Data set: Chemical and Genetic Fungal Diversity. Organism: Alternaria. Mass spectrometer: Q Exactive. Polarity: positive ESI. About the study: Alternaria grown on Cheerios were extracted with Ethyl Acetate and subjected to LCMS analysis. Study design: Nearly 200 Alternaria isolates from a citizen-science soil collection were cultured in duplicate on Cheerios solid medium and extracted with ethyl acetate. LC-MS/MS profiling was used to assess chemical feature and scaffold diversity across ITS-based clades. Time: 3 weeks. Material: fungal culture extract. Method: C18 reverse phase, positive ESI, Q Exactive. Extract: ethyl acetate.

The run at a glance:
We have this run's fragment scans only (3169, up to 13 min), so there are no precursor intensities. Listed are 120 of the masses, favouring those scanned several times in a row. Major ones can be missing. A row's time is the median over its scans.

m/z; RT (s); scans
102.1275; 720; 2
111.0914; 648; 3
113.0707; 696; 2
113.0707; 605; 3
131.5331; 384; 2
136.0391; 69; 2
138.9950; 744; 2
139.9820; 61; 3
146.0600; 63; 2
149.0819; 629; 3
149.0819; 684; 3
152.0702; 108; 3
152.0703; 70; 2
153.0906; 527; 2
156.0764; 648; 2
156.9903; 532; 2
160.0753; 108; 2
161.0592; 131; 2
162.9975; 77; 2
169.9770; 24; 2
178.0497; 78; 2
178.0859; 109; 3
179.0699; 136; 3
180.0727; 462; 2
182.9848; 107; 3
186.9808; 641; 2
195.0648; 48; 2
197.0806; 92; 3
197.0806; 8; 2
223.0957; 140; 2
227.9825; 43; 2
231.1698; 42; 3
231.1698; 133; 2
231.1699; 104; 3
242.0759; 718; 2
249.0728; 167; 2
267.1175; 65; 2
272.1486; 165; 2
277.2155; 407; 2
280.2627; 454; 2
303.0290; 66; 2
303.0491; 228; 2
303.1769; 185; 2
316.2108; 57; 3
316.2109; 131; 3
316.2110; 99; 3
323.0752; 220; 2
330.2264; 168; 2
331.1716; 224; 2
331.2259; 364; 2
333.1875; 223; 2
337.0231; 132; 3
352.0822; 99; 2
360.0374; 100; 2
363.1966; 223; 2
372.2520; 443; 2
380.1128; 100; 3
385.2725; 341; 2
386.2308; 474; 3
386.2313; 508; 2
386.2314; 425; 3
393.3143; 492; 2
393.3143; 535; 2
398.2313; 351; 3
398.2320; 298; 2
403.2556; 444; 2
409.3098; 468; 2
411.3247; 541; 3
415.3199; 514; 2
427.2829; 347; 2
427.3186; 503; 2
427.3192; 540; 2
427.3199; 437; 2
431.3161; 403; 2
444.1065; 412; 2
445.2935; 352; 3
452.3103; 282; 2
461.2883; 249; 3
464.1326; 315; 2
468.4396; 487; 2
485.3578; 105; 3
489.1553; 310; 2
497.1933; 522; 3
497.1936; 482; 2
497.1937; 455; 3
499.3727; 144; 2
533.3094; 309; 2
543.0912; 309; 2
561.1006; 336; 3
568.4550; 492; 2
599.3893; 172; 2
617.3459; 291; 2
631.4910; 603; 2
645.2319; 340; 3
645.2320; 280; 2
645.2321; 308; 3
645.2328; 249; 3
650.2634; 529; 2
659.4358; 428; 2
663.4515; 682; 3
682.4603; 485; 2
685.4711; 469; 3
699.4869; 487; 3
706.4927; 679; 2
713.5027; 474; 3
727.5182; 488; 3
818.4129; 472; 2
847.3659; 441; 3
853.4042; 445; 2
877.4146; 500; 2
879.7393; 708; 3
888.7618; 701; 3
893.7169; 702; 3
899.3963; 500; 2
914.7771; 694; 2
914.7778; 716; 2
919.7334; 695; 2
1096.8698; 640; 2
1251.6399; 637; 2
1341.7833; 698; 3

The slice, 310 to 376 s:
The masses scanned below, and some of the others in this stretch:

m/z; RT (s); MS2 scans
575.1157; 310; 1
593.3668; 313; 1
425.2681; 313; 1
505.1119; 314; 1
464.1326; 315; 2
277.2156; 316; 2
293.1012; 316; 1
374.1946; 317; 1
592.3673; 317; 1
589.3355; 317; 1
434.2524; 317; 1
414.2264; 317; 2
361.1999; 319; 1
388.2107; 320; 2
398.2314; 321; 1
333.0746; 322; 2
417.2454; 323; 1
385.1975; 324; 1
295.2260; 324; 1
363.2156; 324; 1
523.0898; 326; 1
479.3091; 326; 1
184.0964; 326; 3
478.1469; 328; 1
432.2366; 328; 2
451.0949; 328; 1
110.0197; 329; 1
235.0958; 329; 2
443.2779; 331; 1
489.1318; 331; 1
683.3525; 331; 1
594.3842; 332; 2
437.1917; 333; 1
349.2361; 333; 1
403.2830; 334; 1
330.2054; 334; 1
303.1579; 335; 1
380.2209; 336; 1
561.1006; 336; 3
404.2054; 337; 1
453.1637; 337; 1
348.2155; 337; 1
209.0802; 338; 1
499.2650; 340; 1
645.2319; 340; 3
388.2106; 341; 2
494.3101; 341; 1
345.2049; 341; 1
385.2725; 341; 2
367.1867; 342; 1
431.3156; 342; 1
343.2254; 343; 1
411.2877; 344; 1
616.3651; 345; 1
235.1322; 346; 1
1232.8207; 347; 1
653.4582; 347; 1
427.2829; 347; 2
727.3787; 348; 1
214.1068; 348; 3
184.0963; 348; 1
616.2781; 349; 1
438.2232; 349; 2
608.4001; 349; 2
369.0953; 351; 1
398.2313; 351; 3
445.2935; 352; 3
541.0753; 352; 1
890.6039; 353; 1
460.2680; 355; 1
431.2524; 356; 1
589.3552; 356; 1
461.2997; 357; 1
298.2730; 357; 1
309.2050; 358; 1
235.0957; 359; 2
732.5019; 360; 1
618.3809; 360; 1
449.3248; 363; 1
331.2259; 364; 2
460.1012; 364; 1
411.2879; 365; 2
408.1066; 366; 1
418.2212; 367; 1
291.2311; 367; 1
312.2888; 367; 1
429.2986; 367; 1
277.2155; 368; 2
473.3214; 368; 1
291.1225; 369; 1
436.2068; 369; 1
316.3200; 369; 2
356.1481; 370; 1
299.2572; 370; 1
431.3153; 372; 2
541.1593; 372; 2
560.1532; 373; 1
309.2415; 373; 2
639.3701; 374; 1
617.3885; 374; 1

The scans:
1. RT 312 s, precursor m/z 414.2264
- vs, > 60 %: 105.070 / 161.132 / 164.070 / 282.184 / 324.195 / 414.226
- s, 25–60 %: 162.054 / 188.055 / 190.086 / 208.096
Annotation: Ion formula C24H32NO5+; adduct and structure open. (p = 0.99).
Peak assignments: 414.226 = C24H32NO5+ (precursor) | 324.195 = C21H26NO2+ loss of C3H6O3 | 282.184 = C19H24NO+ | 208.096 = C11H14NO3+ | 190.086 = C11H12NO2+ | 188.055 = C7H10NO5+ | 164.070 = C9H10NO2+ | 162.054 = C9H8NO2+ | 161.132 = C12H17+ | 105.070 = C8H9+

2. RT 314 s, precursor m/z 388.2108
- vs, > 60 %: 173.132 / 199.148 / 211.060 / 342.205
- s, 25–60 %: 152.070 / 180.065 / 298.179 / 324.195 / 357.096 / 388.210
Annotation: Ion formula C22H30NO5+; adduct and structure open. (p = 1.00).
Peak assignments: 388.210 = C22H30NO5+ (precursor) | 342.205 = C21H28NO3+ loss of CH2O2 | 324.195 = C21H26NO2+ loss of CH2O2 + H2O | 298.179 = C19H24NO2+ loss of C3H6O3 | 211.060 = C10H11O5+ | 199.148 = C15H19+ | 180.065 = C9H10NO3+ | 173.132 = C13H17+ | 152.070 = C8H10NO2+

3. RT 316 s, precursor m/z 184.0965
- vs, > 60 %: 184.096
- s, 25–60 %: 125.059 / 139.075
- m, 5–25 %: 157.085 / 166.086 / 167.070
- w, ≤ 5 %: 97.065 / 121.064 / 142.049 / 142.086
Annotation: Ion C9H14NO3+, likely [M+H]+ of C9H13NO3; structure open. (p = 0.93).
Structure candidates for C9H13NO3 [M+H]+, most likely first: 0.15 3-Aipta, CC(=O)C1=C(O)C(C(C)C)NC1=O | 0.85 none of these
Peak assignments: 184.096 = C9H14NO3+ (precursor) | 167.070 = C9H11O3+ loss of NH3 | 166.086 = C9H12NO2+ loss of H2O | 157.085 = C8H13O3+ loss of HCN | 142.086 = C7H12NO2+ loss of C2H2O | 142.049 = C6H8NO3+ loss of C3H6 | 139.075 = C8H11O2+ loss of CH3NO | 125.059 = C7H9O2+ loss of C2H5NO | 121.064 = C8H9O+ loss of CH5NO2 | 97.065 = C6H9O+ loss of C3H5NO2

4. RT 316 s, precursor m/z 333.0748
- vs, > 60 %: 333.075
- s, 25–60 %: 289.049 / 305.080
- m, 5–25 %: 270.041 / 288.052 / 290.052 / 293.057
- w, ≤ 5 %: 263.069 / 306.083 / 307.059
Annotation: Ion formula C20H13O5+; adduct and structure open. (p = 0.99).
Structure candidates for C20H12O5 [M+H]+, most likely first: 0.22 O=C1CCC(O)=c2c1c(O)cc1c3ccc(O)c4c3-c(ccc4=O)c21 | 0.20 1,4,9-trihydroxy-1,2-dihydroperylene-3,10-dione, O=c1ccc2c3c(c4ccc(O)c5c(=O)ccc2c45)C(O)CC(O)=c13 | 0.07 Halenaquinone, CC12CCC(=O)c3coc(c31)C(=O)c1cc3c(cc12)C(=O)C=CC3=O | 0.51 none of these
Peak assignments: 333.075 = C20H13O5+ (precursor) | 307.059 = C18H11O5+ loss of C2H2 | 305.080 = C19H13O4+ loss of CO | 263.069 = C17H11O3+ loss of C3H2O2

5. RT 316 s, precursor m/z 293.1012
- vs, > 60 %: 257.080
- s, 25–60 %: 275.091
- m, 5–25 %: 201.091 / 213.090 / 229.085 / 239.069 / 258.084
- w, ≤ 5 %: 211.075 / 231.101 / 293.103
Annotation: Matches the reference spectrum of Altenuene. Formula C15H16O6, ion [M+H]+, structure c1c(OC)cc(O)c2c1C1=CC(O)C(O)CC1(C)OC2=O. Belongs to Organoheterocyclic compounds / Benzopyrans.
Peak assignments: 293.103 = C15H17O6+ (precursor) | 275.091 = C15H15O5+ loss of H2O | 257.080 = C15H13O4+ loss of 2 H2O | 239.069 = C15H11O3+ loss of 3 H2O | 231.101 = C14H15O3+ loss of CH2O3 | 229.085 = C14H13O3+ loss of CH2O2 + H2O | 213.090 = C14H13O2+ loss of CH4O4 | 211.075 = C14H11O2+ | 201.091 = C13H13O2+ loss of C2H4O4

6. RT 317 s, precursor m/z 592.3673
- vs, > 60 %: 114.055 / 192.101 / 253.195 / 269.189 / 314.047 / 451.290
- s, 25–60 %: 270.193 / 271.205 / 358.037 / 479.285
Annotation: Likely Destruxin A4, C=CCC1OC(=O)CCNC(=O)C(C)N(C)C(=O)C(C(C)CC)N(C)C(=O)C(C(C)CC)NC(=O)C2CCCN2C1=O or a close isomer (C30H49N5O7, [M+H]+). (p = 0.76). Class: Peptidomimetics.
Peak assignments: 479.285 = C24H39N4O6+ | 451.290 = C23H39N4O5+ | 271.205 = C19H27O+ | 269.189 = C19H25O+ | 253.195 = C19H25+ | 192.101 = C11H14NO2+ | 114.055 = C5H8NO2+

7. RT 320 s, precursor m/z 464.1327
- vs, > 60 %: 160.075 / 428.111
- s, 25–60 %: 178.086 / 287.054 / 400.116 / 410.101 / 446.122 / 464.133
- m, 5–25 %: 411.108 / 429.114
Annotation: Tentative composition C25H22NO8+. (p = 0.63).
Peak assignments: 464.133 = C25H22NO8+ (precursor) | 446.122 = C25H20NO7+ loss of H2O | 428.111 = C25H18NO6+ loss of 2 H2O | 411.108 = C22H19O8+ loss of C3H3N | 410.101 = C25H16NO5+ loss of 3 H2O | 400.116 = C24H18NO5+ loss of CH2O2 + H2O | 287.054 = C15H11O6+ | 178.086 = C10H12NO2+ | 160.075 = C10H10NO+

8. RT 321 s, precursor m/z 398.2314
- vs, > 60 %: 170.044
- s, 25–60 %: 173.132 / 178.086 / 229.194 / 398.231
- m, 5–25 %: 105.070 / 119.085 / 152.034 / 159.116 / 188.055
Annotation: Ion formula C24H32NO4+; adduct and structure open. (p = 1.00).
Peak assignments: 398.231 = C24H32NO4+ (precursor) | 229.194 = C17H25+ | 178.086 = C10H12NO2+ | 173.132 = C13H17+ | 170.044 = C7H8NO4+ | 159.116 = C12H15+ | 152.034 = C7H6NO3+ | 119.085 = C9H11+ | 105.070 = C8H9+

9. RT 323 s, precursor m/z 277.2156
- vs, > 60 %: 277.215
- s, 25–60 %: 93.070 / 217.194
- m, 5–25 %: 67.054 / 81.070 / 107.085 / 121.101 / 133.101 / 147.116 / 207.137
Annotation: Formula only (level 4): ion C18H29O2+; adduct uncertain.
Peak assignments: 277.215 = C18H29O2+ (precursor) | 217.194 = C16H25+ loss of C2H4O2 | 207.137 = C13H19O2+ loss of C5H10 | 147.116 = C11H15+ | 133.101 = C10H13+ | 121.101 = C9H13+ | 107.085 = C8H11+ | 93.070 = C7H9+ | 81.070 = C6H9+ | 67.054 = C5H7+

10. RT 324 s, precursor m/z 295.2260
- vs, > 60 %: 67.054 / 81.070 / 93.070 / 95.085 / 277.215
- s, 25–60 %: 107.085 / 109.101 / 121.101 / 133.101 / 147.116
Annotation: Ion formula C18H31O3+; adduct and structure open. (p = 1.00).
Peak assignments: 277.215 = C18H29O2+ loss of H2O | 147.116 = C11H15+ | 133.101 = C10H13+ | 121.101 = C9H13+ | 109.101 = C8H13+ | 107.085 = C8H11+ | 95.085 = C7H11+ | 93.070 = C7H9+ | 81.070 = C6H9+ | 67.054 = C5H7+

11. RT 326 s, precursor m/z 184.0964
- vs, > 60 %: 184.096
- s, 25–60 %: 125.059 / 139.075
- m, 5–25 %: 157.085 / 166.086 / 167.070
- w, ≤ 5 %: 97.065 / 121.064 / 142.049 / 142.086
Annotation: Ion C9H14NO3+, likely [M+H]+ of C9H13NO3; structure open. (p = 0.93).
Structure candidates for C9H13NO3 [M+H]+, most likely first: 0.15 3-Aipta, CC(=O)C1=C(O)C(C(C)C)NC1=O | 0.85 none of these
Peak assignments: 184.096 = C9H14NO3+ (precursor) | 167.070 = C9H11O3+ loss of NH3 | 166.086 = C9H12NO2+ loss of H2O | 157.085 = C8H13O3+ loss of HCN | 142.086 = C7H12NO2+ loss of C2H2O | 142.049 = C6H8NO3+ loss of C3H6 | 139.075 = C8H11O2+ loss of CH3NO | 125.059 = C7H9O2+ loss of C2H5NO | 121.064 = C8H9O+ loss of CH5NO2 | 97.065 = C6H9O+ loss of C3H5NO2

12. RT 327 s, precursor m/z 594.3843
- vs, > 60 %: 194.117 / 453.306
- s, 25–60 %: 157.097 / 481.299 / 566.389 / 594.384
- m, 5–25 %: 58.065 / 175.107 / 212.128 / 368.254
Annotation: Ion C30H52N5O7+, likely [M+H]+ of C30H51N5O7; structure open. (p = 1.00). Class: Peptidomimetics.
Structure candidates for C30H51N5O7 [M+H]+, most likely first: 0.11 Destruxin B, CCC(C)C1N=C(O)C2CCCN2C(=O)C(CC(C)C)OC(=O)CCN=C(O)C(C)N(C)C(=O)C(C(C)C)N(C)C1=O | 0.04 Bursaphelocide-B, CCC(C)C1N=C(O)C2CCCN2C(=O)C(C(C)CC)OC(=O)CCN=C(O)C(C)N(C)C(=O)C(C(C)C)N(C)C1=O | 0.85 none of these
Peak assignments: 594.384 = C30H52N5O7+ (precursor) | 566.389 = C29H52N5O6+ loss of CO | 481.299 = C24H41N4O6+ | 453.306 = C23H41N4O5+ | 368.254 = C19H34N3O4+ | 212.128 = C11H18NO3+ | 194.117 = C11H16NO2+ | 175.107 = C7H15N2O3+ | 157.097 = C7H13N2O2+ | 58.065 = C3H8N+

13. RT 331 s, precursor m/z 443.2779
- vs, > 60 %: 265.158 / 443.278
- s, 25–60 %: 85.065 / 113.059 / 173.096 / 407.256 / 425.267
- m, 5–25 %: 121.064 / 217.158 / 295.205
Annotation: Ion formula C27H39O5+; adduct and structure open. (p = 1.00).
Peak assignments: 443.278 = C27H39O5+ (precursor) | 425.267 = C27H37O4+ loss of H2O | 407.256 = C27H35O3+ loss of 2 H2O | 295.205 = C21H27O+ | 265.158 = C19H21O+ | 217.158 = C15H21O+ | 173.096 = C12H13O+ | 121.064 = C8H9O+ | 113.059 = C6H9O2+ | 85.065 = C5H9O+

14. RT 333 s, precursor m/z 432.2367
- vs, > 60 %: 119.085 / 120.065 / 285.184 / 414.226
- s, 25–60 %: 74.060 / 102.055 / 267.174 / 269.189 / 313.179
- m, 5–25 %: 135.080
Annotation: Ion formula C24H34NO6+; adduct and structure open. (p = 1.00).
Peak assignments: 414.226 = C24H32NO5+ loss of H2O | 313.179 = C20H25O3+ | 285.184 = C19H25O2+ | 269.189 = C19H25O+ | 267.174 = C19H23O+ | 135.080 = C9H11O+ | 120.065 = C4H10NO3+ | 119.085 = C9H11+ | 102.055 = C4H8NO2+ | 74.060 = C3H8NO+

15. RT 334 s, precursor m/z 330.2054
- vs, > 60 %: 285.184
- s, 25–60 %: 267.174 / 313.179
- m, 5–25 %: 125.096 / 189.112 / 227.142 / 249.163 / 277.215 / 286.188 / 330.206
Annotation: Ion formula C20H28NO3+; adduct and structure open. (p = 0.99).
Peak assignments: 330.206 = C20H28NO3+ (precursor) | 313.179 = C20H25O3+ loss of NH3 | 285.184 = C19H25O2+ loss of CH3NO | 267.174 = C19H23O+ loss of CH5NO2 | 249.163 = C19H21+ | 227.142 = C16H19O+ | 125.096 = C8H13O+

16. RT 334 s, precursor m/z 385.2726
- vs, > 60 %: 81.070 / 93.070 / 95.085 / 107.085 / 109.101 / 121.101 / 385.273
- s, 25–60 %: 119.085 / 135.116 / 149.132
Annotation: Ion formula C25H37O3+; adduct and structure open. (p = 1.00). Class: Prenol lipids.
Peak assignments: 385.273 = C25H37O3+ (precursor) | 149.132 = C11H17+ | 135.116 = C10H15+ | 121.101 = C9H13+ | 119.085 = C9H11+ | 109.101 = C8H13+ | 107.085 = C8H11+ | 95.085 = C7H11+ | 93.070 = C7H9+ | 81.070 = C6H9+

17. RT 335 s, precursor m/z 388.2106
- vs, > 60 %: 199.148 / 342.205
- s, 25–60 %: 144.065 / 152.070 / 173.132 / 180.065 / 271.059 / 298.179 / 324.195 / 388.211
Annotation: Ion formula C22H30NO5+; adduct and structure open. (p = 1.00).
Peak assignments: 388.211 = C22H30NO5+ (precursor) | 342.205 = C21H28NO3+ loss of CH2O2 | 324.195 = C21H26NO2+ loss of CH2O2 + H2O | 298.179 = C19H24NO2+ loss of C3H6O3 | 199.148 = C15H19+ | 180.065 = C9H10NO3+ | 173.132 = C13H17+ | 152.070 = C8H10NO2+ | 144.065 = C6H10NO3+

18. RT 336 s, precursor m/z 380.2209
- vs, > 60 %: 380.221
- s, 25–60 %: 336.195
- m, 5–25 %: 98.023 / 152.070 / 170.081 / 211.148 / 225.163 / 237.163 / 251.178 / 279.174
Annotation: Ion formula C24H30NO3+; adduct and structure open. (p = 0.97).
Peak assignments: 380.221 = C24H30NO3+ (precursor) | 336.195 = C22H26NO2+ loss of C2H4O | 279.174 = C20H23O+ | 251.178 = C19H23+ | 237.163 = C18H21+ | 225.163 = C17H21+ | 211.148 = C16H19+ | 170.081 = C8H12NO3+ | 152.070 = C8H10NO2+ | 98.023 = C4H4NO2+

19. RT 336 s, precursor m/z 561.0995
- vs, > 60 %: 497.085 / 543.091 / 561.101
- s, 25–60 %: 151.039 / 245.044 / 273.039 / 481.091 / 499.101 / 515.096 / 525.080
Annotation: Ion C29H21O12+, likely [M+H]+ of C29H20O12; structure open. (p = 0.96).
Structure candidates for C29H20O12 [M+H]+, most likely first: 0.13 Alternarlactone B, COc1cc(O)c2c(c1)C1=CC(=O)C3(O)Oc4c(O)cc5oc(=O)c6c(O)cc(OC)cc6c5c4C3C1(C)OC2=O | 0.10 Verrulactone E, COc1cc(O)c2c(c1)C1=CC(=O)C3(O)c4c(OC)cc(O)c5c(=O)oc6cc(O)c(O)c(c6c45)C3C1(C)OC2=O | 0.77 none of these
Peak assignments: 561.101 = C29H21O12+ (precursor) | 543.091 = C29H19O11+ loss of H2O | 525.080 = C29H17O10+ loss of 2 H2O | 515.096 = C28H19O10+ loss of CH2O2 | 499.101 = C28H19O9+ loss of CH2O3 | 497.085 = C28H17O9+ loss of CH2O2 + H2O | 481.091 = C28H17O8+ loss of CH4O4 | 273.039 = C14H9O6+ | 245.044 = C13H9O5+ | 151.039 = C8H7O3+

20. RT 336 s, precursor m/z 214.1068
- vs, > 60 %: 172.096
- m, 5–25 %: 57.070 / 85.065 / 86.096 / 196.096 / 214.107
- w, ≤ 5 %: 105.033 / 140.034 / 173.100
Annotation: Ion formula C10H16NO4+; adduct and structure open. (p = 1.00).
Peak assignments: 214.107 = C10H16NO4+ (precursor) | 196.096 = C10H14NO3+ loss of H2O | 172.096 = C8H14NO3+ loss of C2H2O | 86.096 = C5H12N+ | 85.065 = C5H9O+ | 57.070 = C4H9+

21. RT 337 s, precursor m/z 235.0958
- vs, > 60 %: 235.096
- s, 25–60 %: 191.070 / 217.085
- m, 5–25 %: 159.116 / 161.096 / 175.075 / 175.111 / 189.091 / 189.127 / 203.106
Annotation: Ion formula C13H15O4+; adduct and structure open. (p = 1.00).
Peak assignments: 235.096 = C13H15O4+ (precursor) | 217.085 = C13H13O3+ loss of H2O | 191.070 = C11H11O3+ loss of C2H4O | 189.091 = C12H13O2+ loss of CH2O2 | 175.075 = C11H11O2+ loss of C2H4O2 | 161.096 = C11H13O+ loss of C2H2O3

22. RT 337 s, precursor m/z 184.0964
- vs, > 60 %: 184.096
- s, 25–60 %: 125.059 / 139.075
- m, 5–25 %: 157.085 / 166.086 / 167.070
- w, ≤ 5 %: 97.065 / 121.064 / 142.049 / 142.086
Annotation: Ion C9H14NO3+, likely [M+H]+ of C9H13NO3; structure open. (p = 0.93).
Structure candidates for C9H13NO3 [M+H]+, most likely first: 0.15 3-Aipta, CC(=O)C1=C(O)C(C(C)C)NC1=O | 0.85 none of these
Peak assignments: 184.096 = C9H14NO3+ (precursor) | 167.070 = C9H11O3+ loss of NH3 | 166.086 = C9H12NO2+ loss of H2O | 157.085 = C8H13O3+ loss of HCN | 142.086 = C7H12NO2+ loss of C2H2O | 142.049 = C6H8NO3+ loss of C3H6 | 139.075 = C8H11O2+ loss of CH3NO | 125.059 = C7H9O2+ loss of C2H5NO | 121.064 = C8H9O+ loss of CH5NO2 | 97.065 = C6H9O+ loss of C3H5NO2

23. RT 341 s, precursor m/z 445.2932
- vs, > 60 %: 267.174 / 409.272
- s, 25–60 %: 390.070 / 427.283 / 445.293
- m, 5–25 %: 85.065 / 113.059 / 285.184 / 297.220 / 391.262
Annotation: Ion formula C27H41O5+; adduct and structure open. (p = 1.00).
Peak assignments: 445.293 = C27H41O5+ (precursor) | 427.283 = C27H39O4+ loss of H2O | 409.272 = C27H37O3+ loss of 2 H2O | 391.262 = C27H35O2+ loss of 3 H2O | 297.220 = C21H29O+ | 285.184 = C19H25O2+ | 267.174 = C19H23O+ | 113.059 = C6H9O2+ | 85.065 = C5H9O+

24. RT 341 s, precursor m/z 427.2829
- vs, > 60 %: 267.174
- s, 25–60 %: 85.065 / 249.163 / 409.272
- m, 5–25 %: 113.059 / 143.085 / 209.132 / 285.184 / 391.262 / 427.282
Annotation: Ion formula C27H39O4+; adduct and structure open. (p = 0.99). Class: Steroids and steroid derivatives.
Peak assignments: 427.282 = C27H39O4+ (precursor) | 409.272 = C27H37O3+ loss of H2O | 391.262 = C27H35O2+ loss of 2 H2O | 285.184 = C19H25O2+ | 267.174 = C19H23O+ | 249.163 = C19H21+ | 209.132 = C16H17+ | 143.085 = C11H11+ | 113.059 = C6H9O2+ | 85.065 = C5H9O+

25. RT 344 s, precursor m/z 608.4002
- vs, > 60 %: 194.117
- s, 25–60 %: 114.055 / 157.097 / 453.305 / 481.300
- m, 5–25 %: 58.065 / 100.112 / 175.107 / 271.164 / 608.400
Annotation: Ion formula C31H54N5O7+; adduct and structure open. (p = 1.00). Class: Peptidomimetics.
Peak assignments: 608.400 = C31H54N5O7+ (precursor) | 481.300 = C24H41N4O6+ | 453.305 = C23H41N4O5+ | 271.164 = C13H23N2O4+ | 194.117 = C11H16NO2+ | 175.107 = C7H15N2O3+ | 157.097 = C7H13N2O2+ | 114.055 = C5H8NO2+ | 100.112 = C6H14N+ | 58.065 = C3H8N+

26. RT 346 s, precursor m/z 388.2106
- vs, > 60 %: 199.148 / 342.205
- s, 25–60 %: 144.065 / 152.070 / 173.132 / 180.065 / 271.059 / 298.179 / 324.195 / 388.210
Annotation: Ion formula C22H30NO5+; adduct and structure open. (p = 1.00).
Peak assignments: 388.210 = C22H30NO5+ (precursor) | 342.205 = C21H28NO3+ loss of CH2O2 | 324.195 = C21H26NO2+ loss of CH2O2 + H2O | 298.179 = C19H24NO2+ loss of C3H6O3 | 199.148 = C15H19+ | 180.065 = C9H10NO3+ | 173.132 = C13H17+ | 152.070 = C8H10NO2+ | 144.065 = C6H10NO3+

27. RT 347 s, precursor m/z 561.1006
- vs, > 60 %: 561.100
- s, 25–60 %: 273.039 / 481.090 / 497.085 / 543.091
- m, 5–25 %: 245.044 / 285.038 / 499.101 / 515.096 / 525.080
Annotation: Ion formula C29H21O12+; adduct and structure open. (p = 0.99).
Peak assignments: 561.100 = C29H21O12+ (precursor) | 543.091 = C29H19O11+ loss of H2O | 525.080 = C29H17O10+ loss of 2 H2O | 515.096 = C28H19O10+ loss of CH2O2 | 499.101 = C28H19O9+ loss of CH2O3 | 497.085 = C28H17O9+ loss of CH2O2 + H2O | 481.090 = C28H17O8+ loss of CH4O4 | 285.038 = C15H9O6+ | 273.039 = C14H9O6+ | 245.044 = C13H9O5+

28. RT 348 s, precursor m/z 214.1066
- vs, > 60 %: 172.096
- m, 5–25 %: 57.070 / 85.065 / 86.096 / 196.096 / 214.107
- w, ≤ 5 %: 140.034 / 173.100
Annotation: Ion formula C10H16NO4+; adduct and structure open. (p = 1.00).
Peak assignments: 214.107 = C10H16NO4+ (precursor) | 196.096 = C10H14NO3+ loss of H2O | 172.096 = C8H14NO3+ loss of C2H2O | 86.096 = C5H12N+ | 85.065 = C5H9O+ | 57.070 = C4H9+

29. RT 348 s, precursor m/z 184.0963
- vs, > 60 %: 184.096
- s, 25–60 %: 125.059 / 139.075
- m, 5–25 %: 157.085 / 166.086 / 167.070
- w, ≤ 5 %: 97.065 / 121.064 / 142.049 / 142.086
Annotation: Ion C9H14NO3+, likely [M+H]+ of C9H13NO3; structure open. (p = 0.93).
Structure candidates for C9H13NO3 [M+H]+, most likely first: 0.15 3-Aipta, CC(=O)C1=C(O)C(C(C)C)NC1=O | 0.85 none of these
Peak assignments: 184.096 = C9H14NO3+ (precursor) | 167.070 = C9H11O3+ loss of NH3 | 166.086 = C9H12NO2+ loss of H2O | 157.085 = C8H13O3+ loss of HCN | 142.086 = C7H12NO2+ loss of C2H2O | 142.049 = C6H8NO3+ loss of C3H6 | 139.075 = C8H11O2+ loss of CH3NO | 125.059 = C7H9O2+ loss of C2H5NO | 121.064 = C8H9O+ loss of CH5NO2 | 97.065 = C6H9O+ loss of C3H5NO2

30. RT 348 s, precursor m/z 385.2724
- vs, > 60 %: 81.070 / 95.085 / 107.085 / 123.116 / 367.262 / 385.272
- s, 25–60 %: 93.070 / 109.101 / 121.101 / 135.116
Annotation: Ion formula C25H37O3+; adduct and structure open. (p = 1.00). Class: Prenol lipids.
Peak assignments: 385.272 = C25H37O3+ (precursor) | 367.262 = C25H35O2+ loss of H2O | 135.116 = C10H15+ | 123.116 = C9H15+ | 121.101 = C9H13+ | 109.101 = C8H13+ | 107.085 = C8H11+ | 95.085 = C7H11+ | 93.070 = C7H9+ | 81.070 = C6H9+

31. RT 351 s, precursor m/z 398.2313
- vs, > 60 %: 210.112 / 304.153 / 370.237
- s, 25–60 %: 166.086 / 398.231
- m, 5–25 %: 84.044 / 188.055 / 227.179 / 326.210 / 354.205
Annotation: Ion C24H32NO4+, likely [M+H]+ of C24H31NO4; structure open. (p = 0.96).
Structure candidates for C24H31NO4 [M+H]+, most likely first: 0.10 Altercrasin E, CC=CC1C=C2C=CC3CC(C)CCC3C2(C)C(=O)C12C(=O)NC(C(C)O)C2=O | 0.10 CC=CC=CC1C=CC2CC(C)C=CC2C1(C)C(O)=C1C(=O)NC(C(C)O)C1=O (in silico) | 0.80 none of these
Peak assignments: 398.231 = C24H32NO4+ (precursor) | 370.237 = C23H32NO3+ loss of CO | 354.205 = C22H28NO3+ loss of C2H4O | 326.210 = C21H28NO2+ loss of C3H4O2 | 304.153 = C17H22NO4+ loss of C7H10 | 227.179 = C17H23+ | 210.112 = C11H16NO3+ | 166.086 = C9H12NO2+ | 84.044 = C4H6NO+

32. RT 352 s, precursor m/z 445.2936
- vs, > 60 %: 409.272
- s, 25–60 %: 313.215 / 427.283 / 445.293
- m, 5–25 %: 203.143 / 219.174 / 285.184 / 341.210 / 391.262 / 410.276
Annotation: Ion formula C27H41O5+; adduct and structure open. (p = 1.00).
Peak assignments: 445.293 = C27H41O5+ (precursor) | 427.283 = C27H39O4+ loss of H2O | 409.272 = C27H37O3+ loss of 2 H2O | 391.262 = C27H35O2+ loss of 3 H2O | 341.210 = C22H29O3+ | 313.215 = C21H29O2+ | 285.184 = C19H25O2+ | 219.174 = C15H23O+ | 203.143 = C14H19O+

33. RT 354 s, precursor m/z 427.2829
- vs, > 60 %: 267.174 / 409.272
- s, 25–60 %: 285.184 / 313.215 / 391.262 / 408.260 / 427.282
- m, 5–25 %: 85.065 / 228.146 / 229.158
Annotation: Ion formula C27H39O4+; adduct and structure open. (p = 1.00).
Peak assignments: 427.282 = C27H39O4+ (precursor) | 409.272 = C27H37O3+ loss of H2O | 391.262 = C27H35O2+ loss of 2 H2O | 313.215 = C21H29O2+ | 285.184 = C19H25O2+ | 267.174 = C19H23O+ | 229.158 = C16H21O+ | 85.065 = C5H9O+

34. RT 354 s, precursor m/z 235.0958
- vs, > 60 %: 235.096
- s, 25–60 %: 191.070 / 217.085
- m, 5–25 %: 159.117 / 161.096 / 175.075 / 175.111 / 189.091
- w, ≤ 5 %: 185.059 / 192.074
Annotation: Ion formula C13H15O4+; adduct and structure open. (p = 1.00).
Peak assignments: 235.096 = C13H15O4+ (precursor) | 217.085 = C13H13O3+ loss of H2O | 191.070 = C11H11O3+ loss of C2H4O | 189.091 = C12H13O2+ loss of CH2O2 | 185.059 = C12H9O2+ | 175.075 = C11H11O2+ loss of C2H4O2 | 161.096 = C11H13O+ loss of C2H2O3

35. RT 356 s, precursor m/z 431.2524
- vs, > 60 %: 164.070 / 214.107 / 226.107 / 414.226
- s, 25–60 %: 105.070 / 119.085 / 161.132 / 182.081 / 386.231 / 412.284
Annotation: Ion formula C24H35N2O5+; adduct and structure open. (p = 0.97).
Peak assignments: 414.226 = C24H32NO5+ loss of NH3 | 386.231 = C23H32NO4+ loss of CH3NO | 226.107 = C11H16NO4+ | 214.107 = C10H16NO4+ | 182.081 = C9H12NO3+ | 164.070 = C9H10NO2+ | 161.132 = C12H17+ | 119.085 = C9H11+ | 105.070 = C8H9+

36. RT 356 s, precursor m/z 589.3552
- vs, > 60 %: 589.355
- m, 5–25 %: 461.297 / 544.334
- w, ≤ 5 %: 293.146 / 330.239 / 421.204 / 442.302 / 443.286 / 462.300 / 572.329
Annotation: Ion C29H50N4NaO7+, likely [M+Na]+ of C29H50N4O7; structure open. (p = 0.99).
Peak assignments: 589.355 = C29H50N4NaO7+ (precursor) | 572.329 = C29H47N3NaO7+ loss of NH3 | 544.334 = C28H47N3NaO6+ loss of CH3NO | 442.302 = C24H41N3NaO3+ | 421.204 = C18H30N4NaO6+ | 293.146 = C13H22N2NaO4+

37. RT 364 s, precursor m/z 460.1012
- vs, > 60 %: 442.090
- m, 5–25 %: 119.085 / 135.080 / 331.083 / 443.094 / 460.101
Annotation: Tentative composition C25H18NO8+. (p = 0.66).
Peak assignments: 460.101 = C25H18NO8+ (precursor) | 442.090 = C25H16NO7+ loss of H2O

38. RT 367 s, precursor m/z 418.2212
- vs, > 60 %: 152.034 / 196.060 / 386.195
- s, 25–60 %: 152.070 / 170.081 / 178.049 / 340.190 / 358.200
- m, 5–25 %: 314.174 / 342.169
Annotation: Ion formula C23H32NO6+; adduct and structure open. (p = 1.00).
Peak assignments: 386.195 = C22H28NO5+ loss of CH4O | 358.200 = C21H28NO4+ loss of C2H4O2 | 342.169 = C20H24NO4+ loss of C3H8O2 | 340.190 = C21H26NO3+ loss of C2H6O3 | 314.174 = C19H24NO3+ | 196.060 = C9H10NO4+ | 178.049 = C9H8NO3+ | 170.081 = C8H12NO3+ | 152.070 = C8H10NO2+ | 152.034 = C7H6NO3+

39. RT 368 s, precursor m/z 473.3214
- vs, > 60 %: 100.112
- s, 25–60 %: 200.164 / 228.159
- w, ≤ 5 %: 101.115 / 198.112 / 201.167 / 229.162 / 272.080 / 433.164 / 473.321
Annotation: Ion C24H45N2O7+, likely [M+H]+ of C24H44N2O7; structure open. (p = 0.98). Class: Peptidomimetics.
Structure candidates for C24H44N2O7 [M+H]+, most likely first: 0.10 CCC(C)C(C(=O)OC(C(=O)N(C)C(C(=O)O)C(C)CC)C(C)C)N(C)C(=O)C(O)C(C)C (in silico) | 0.90 none of these
Peak assignments: 473.321 = C24H45N2O7+ (precursor) | 228.159 = C12H22NO3+ | 200.164 = C11H22NO2+ | 100.112 = C6H14N+

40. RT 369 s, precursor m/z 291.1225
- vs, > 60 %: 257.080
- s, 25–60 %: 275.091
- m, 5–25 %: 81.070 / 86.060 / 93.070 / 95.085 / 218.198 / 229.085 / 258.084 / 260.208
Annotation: Tentative composition C16H19O5+. (p = 0.59).
Peak assignments: 275.091 = C15H15O5+ loss of CH4 | 257.080 = C15H13O4+ | 229.085 = C14H13O3+ loss of C2H6O2 | 95.085 = C7H11+ | 93.070 = C7H9+ | 81.070 = C6H9+

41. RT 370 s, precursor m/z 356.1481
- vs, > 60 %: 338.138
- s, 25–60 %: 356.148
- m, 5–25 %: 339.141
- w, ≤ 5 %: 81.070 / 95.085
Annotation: Ion formula C20H22NO5+; adduct and structure open. May be an in-source fragment. (p = 0.96).
Peak assignments: 356.148 = C20H22NO5+ (precursor) | 338.138 = C20H20NO4+ loss of H2O | 81.070 = C6H9+

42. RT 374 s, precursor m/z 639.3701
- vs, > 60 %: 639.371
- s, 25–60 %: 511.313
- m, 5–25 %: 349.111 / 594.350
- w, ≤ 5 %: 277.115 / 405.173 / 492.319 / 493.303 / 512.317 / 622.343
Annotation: Ion C33H52N4NaO7+, likely [M+Na]+ of C33H52N4O7; structure open. Another ion of the same compound would help confirm this. (p = 0.90).
Peak assignments: 639.371 = C33H52N4NaO7+ (precursor) | 622.343 = C33H49N3NaO7+ loss of NH3 | 594.350 = C32H49N3NaO6+ loss of CH3NO | 492.319 = C28H43N3NaO3+ | 405.173 = C17H26N4NaO6+ | 349.111 = C13H18N4NaO6+

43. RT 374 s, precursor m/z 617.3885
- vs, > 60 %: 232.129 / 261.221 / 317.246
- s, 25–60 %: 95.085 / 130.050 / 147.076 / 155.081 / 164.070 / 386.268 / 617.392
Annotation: Comes out with scan 42, and the two masses fit one molecule, C33H52N4O7, as [M+Na]+ there and [M+H]+ here. That would make the ion C33H53N4O7+.
Peak assignments: 617.392 = C33H53N4O7+ (precursor) | 386.268 = C24H36NO3+ | 317.246 = C21H33O2+ | 261.221 = C18H29O+ | 232.129 = C9H18N3O4+ | 164.070 = C9H10NO2+ | 155.081 = C7H11N2O2+ | 147.076 = C5H11N2O3+ | 130.050 = C5H8NO3+ | 95.085 = C7H11+

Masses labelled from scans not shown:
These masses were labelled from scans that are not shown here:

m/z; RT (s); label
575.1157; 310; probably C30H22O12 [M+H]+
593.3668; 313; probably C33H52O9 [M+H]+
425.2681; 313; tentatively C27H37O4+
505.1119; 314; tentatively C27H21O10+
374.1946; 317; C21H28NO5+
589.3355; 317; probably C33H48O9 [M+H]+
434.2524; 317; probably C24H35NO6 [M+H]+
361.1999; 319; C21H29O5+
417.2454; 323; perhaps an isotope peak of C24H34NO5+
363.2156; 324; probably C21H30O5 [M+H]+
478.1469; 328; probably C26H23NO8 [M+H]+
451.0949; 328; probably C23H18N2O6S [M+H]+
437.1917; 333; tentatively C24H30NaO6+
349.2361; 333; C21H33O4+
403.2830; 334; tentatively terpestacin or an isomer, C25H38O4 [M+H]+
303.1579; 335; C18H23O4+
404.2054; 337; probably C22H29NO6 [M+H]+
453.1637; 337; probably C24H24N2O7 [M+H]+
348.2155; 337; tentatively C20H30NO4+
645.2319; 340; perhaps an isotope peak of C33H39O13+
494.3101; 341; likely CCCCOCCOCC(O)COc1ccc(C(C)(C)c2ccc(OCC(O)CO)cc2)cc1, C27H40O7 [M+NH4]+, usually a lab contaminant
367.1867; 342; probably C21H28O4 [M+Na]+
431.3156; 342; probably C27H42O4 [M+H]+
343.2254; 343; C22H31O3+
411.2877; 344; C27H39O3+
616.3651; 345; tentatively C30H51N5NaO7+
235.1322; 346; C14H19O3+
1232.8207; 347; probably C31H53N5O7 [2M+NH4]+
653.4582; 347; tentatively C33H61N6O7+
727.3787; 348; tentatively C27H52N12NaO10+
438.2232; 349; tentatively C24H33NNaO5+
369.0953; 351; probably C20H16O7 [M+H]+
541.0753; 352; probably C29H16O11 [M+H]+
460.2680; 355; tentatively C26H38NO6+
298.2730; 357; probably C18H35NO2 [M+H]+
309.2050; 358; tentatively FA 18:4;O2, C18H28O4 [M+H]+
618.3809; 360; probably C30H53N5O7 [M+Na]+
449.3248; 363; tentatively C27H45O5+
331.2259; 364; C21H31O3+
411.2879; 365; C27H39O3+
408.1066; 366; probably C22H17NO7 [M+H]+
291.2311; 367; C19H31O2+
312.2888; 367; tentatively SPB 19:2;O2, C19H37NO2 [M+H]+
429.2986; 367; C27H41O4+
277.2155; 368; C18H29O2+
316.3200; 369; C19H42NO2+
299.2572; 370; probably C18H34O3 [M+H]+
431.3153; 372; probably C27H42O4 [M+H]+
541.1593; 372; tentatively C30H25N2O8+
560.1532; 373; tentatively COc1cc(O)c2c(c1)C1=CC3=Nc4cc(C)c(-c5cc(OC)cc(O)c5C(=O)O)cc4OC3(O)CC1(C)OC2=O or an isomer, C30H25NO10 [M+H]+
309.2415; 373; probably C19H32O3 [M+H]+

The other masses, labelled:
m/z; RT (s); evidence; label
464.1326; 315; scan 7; tentatively C25H22NO8+
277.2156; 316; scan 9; C18H29O2+
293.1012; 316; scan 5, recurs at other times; putatively Altenuene, C15H16O6 [M+H]+ (perhaps background, or a peak's tail)
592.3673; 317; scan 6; likely Destruxin A4 or an isomer, C30H49N5O7 [M+H]+
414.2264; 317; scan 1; C24H32NO5+
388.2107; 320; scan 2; C22H30NO5+
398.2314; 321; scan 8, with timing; probably [M+H-2H2O]+ of the molecule that gives 434.2524 (C24H35NO6)
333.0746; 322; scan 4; C20H13O5+
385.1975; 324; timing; probably [M+Na]+ of the molecule that gives 363.2156 (C21H30O5)
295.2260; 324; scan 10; C18H31O3+
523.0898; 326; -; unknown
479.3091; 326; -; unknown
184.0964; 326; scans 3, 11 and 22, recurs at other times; probably C9H13NO3 [M+H]+ (perhaps background, or a peak's tail)
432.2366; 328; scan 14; C24H34NO6+
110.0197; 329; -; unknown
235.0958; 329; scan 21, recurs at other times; C13H15O4+ (perhaps background, or a peak's tail)
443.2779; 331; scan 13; C27H39O5+
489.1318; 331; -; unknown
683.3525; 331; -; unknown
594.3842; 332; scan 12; probably C30H51N5O7 [M+H]+
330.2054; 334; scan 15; C20H28NO3+
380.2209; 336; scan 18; C24H30NO3+
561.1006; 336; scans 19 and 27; probably C29H20O12 [M+H]+
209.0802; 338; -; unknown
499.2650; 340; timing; probably [M+Na]+ of the molecule that gives 494.3101 (C27H40O7), usually a lab contaminant
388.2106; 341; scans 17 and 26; C22H30NO5+
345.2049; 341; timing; probably [M+H]+ of the molecule that gives 367.1867 (C21H28O4)
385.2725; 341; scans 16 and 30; C25H37O3+
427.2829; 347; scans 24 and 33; C27H39O4+
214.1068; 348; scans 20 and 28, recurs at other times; C10H16NO4+ (perhaps background, or a peak's tail)
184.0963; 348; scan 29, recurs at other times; probably C9H13NO3 [M+H]+ (perhaps background, or a peak's tail)
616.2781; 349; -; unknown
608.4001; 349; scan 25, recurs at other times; C31H54N5O7+ (perhaps background, or a peak's tail)
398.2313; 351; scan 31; probably C24H31NO4 [M+H]+
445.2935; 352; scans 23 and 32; C27H41O5+
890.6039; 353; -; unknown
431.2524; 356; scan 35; C24H35N2O5+
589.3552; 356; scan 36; probably C29H50N4O7 [M+Na]+
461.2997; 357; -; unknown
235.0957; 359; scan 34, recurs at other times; C13H15O4+ (perhaps background, or a peak's tail)
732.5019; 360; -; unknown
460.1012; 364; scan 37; tentatively C25H18NO8+
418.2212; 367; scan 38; C23H32NO6+
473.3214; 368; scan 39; probably C24H44N2O7 [M+H]+
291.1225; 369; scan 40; tentatively C16H19O5+
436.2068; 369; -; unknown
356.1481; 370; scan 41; C20H22NO5+
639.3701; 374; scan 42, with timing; probably [M+Na]+ of the molecule that gives 617.3885 (C33H52N4O7)
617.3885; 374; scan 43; probably C33H52N4O7 [M+H]+

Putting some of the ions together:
- At 317 s, 2 masses probably come from one molecule, C24H35NO6: 434.2524 [M+H]+ and 398.2314 [M+H-2H2O]+.
- At 324 s, 2 masses probably come from one molecule, C21H30O5: 363.2156 [M+H]+ and 385.1975 [M+Na]+.
- At 341 s, 2 masses probably come from one molecule, likely CCCCOCCOCC(O)COc1ccc(C(C)(C)c2ccc(OCC(O)CO)cc2)cc1 (C27H40O7), usually a lab contaminant: 494.3101 [M+NH4]+ and 499.2650 [M+Na]+.
- At 342 s, 2 masses probably come from one molecule, C21H28O4: 367.1867 [M+Na]+ and 345.2049 [M+H]+.
- At 374 s, 2 masses probably come from one molecule, C33H52N4O7: 617.3885 [M+H]+ and 639.3701 [M+Na]+.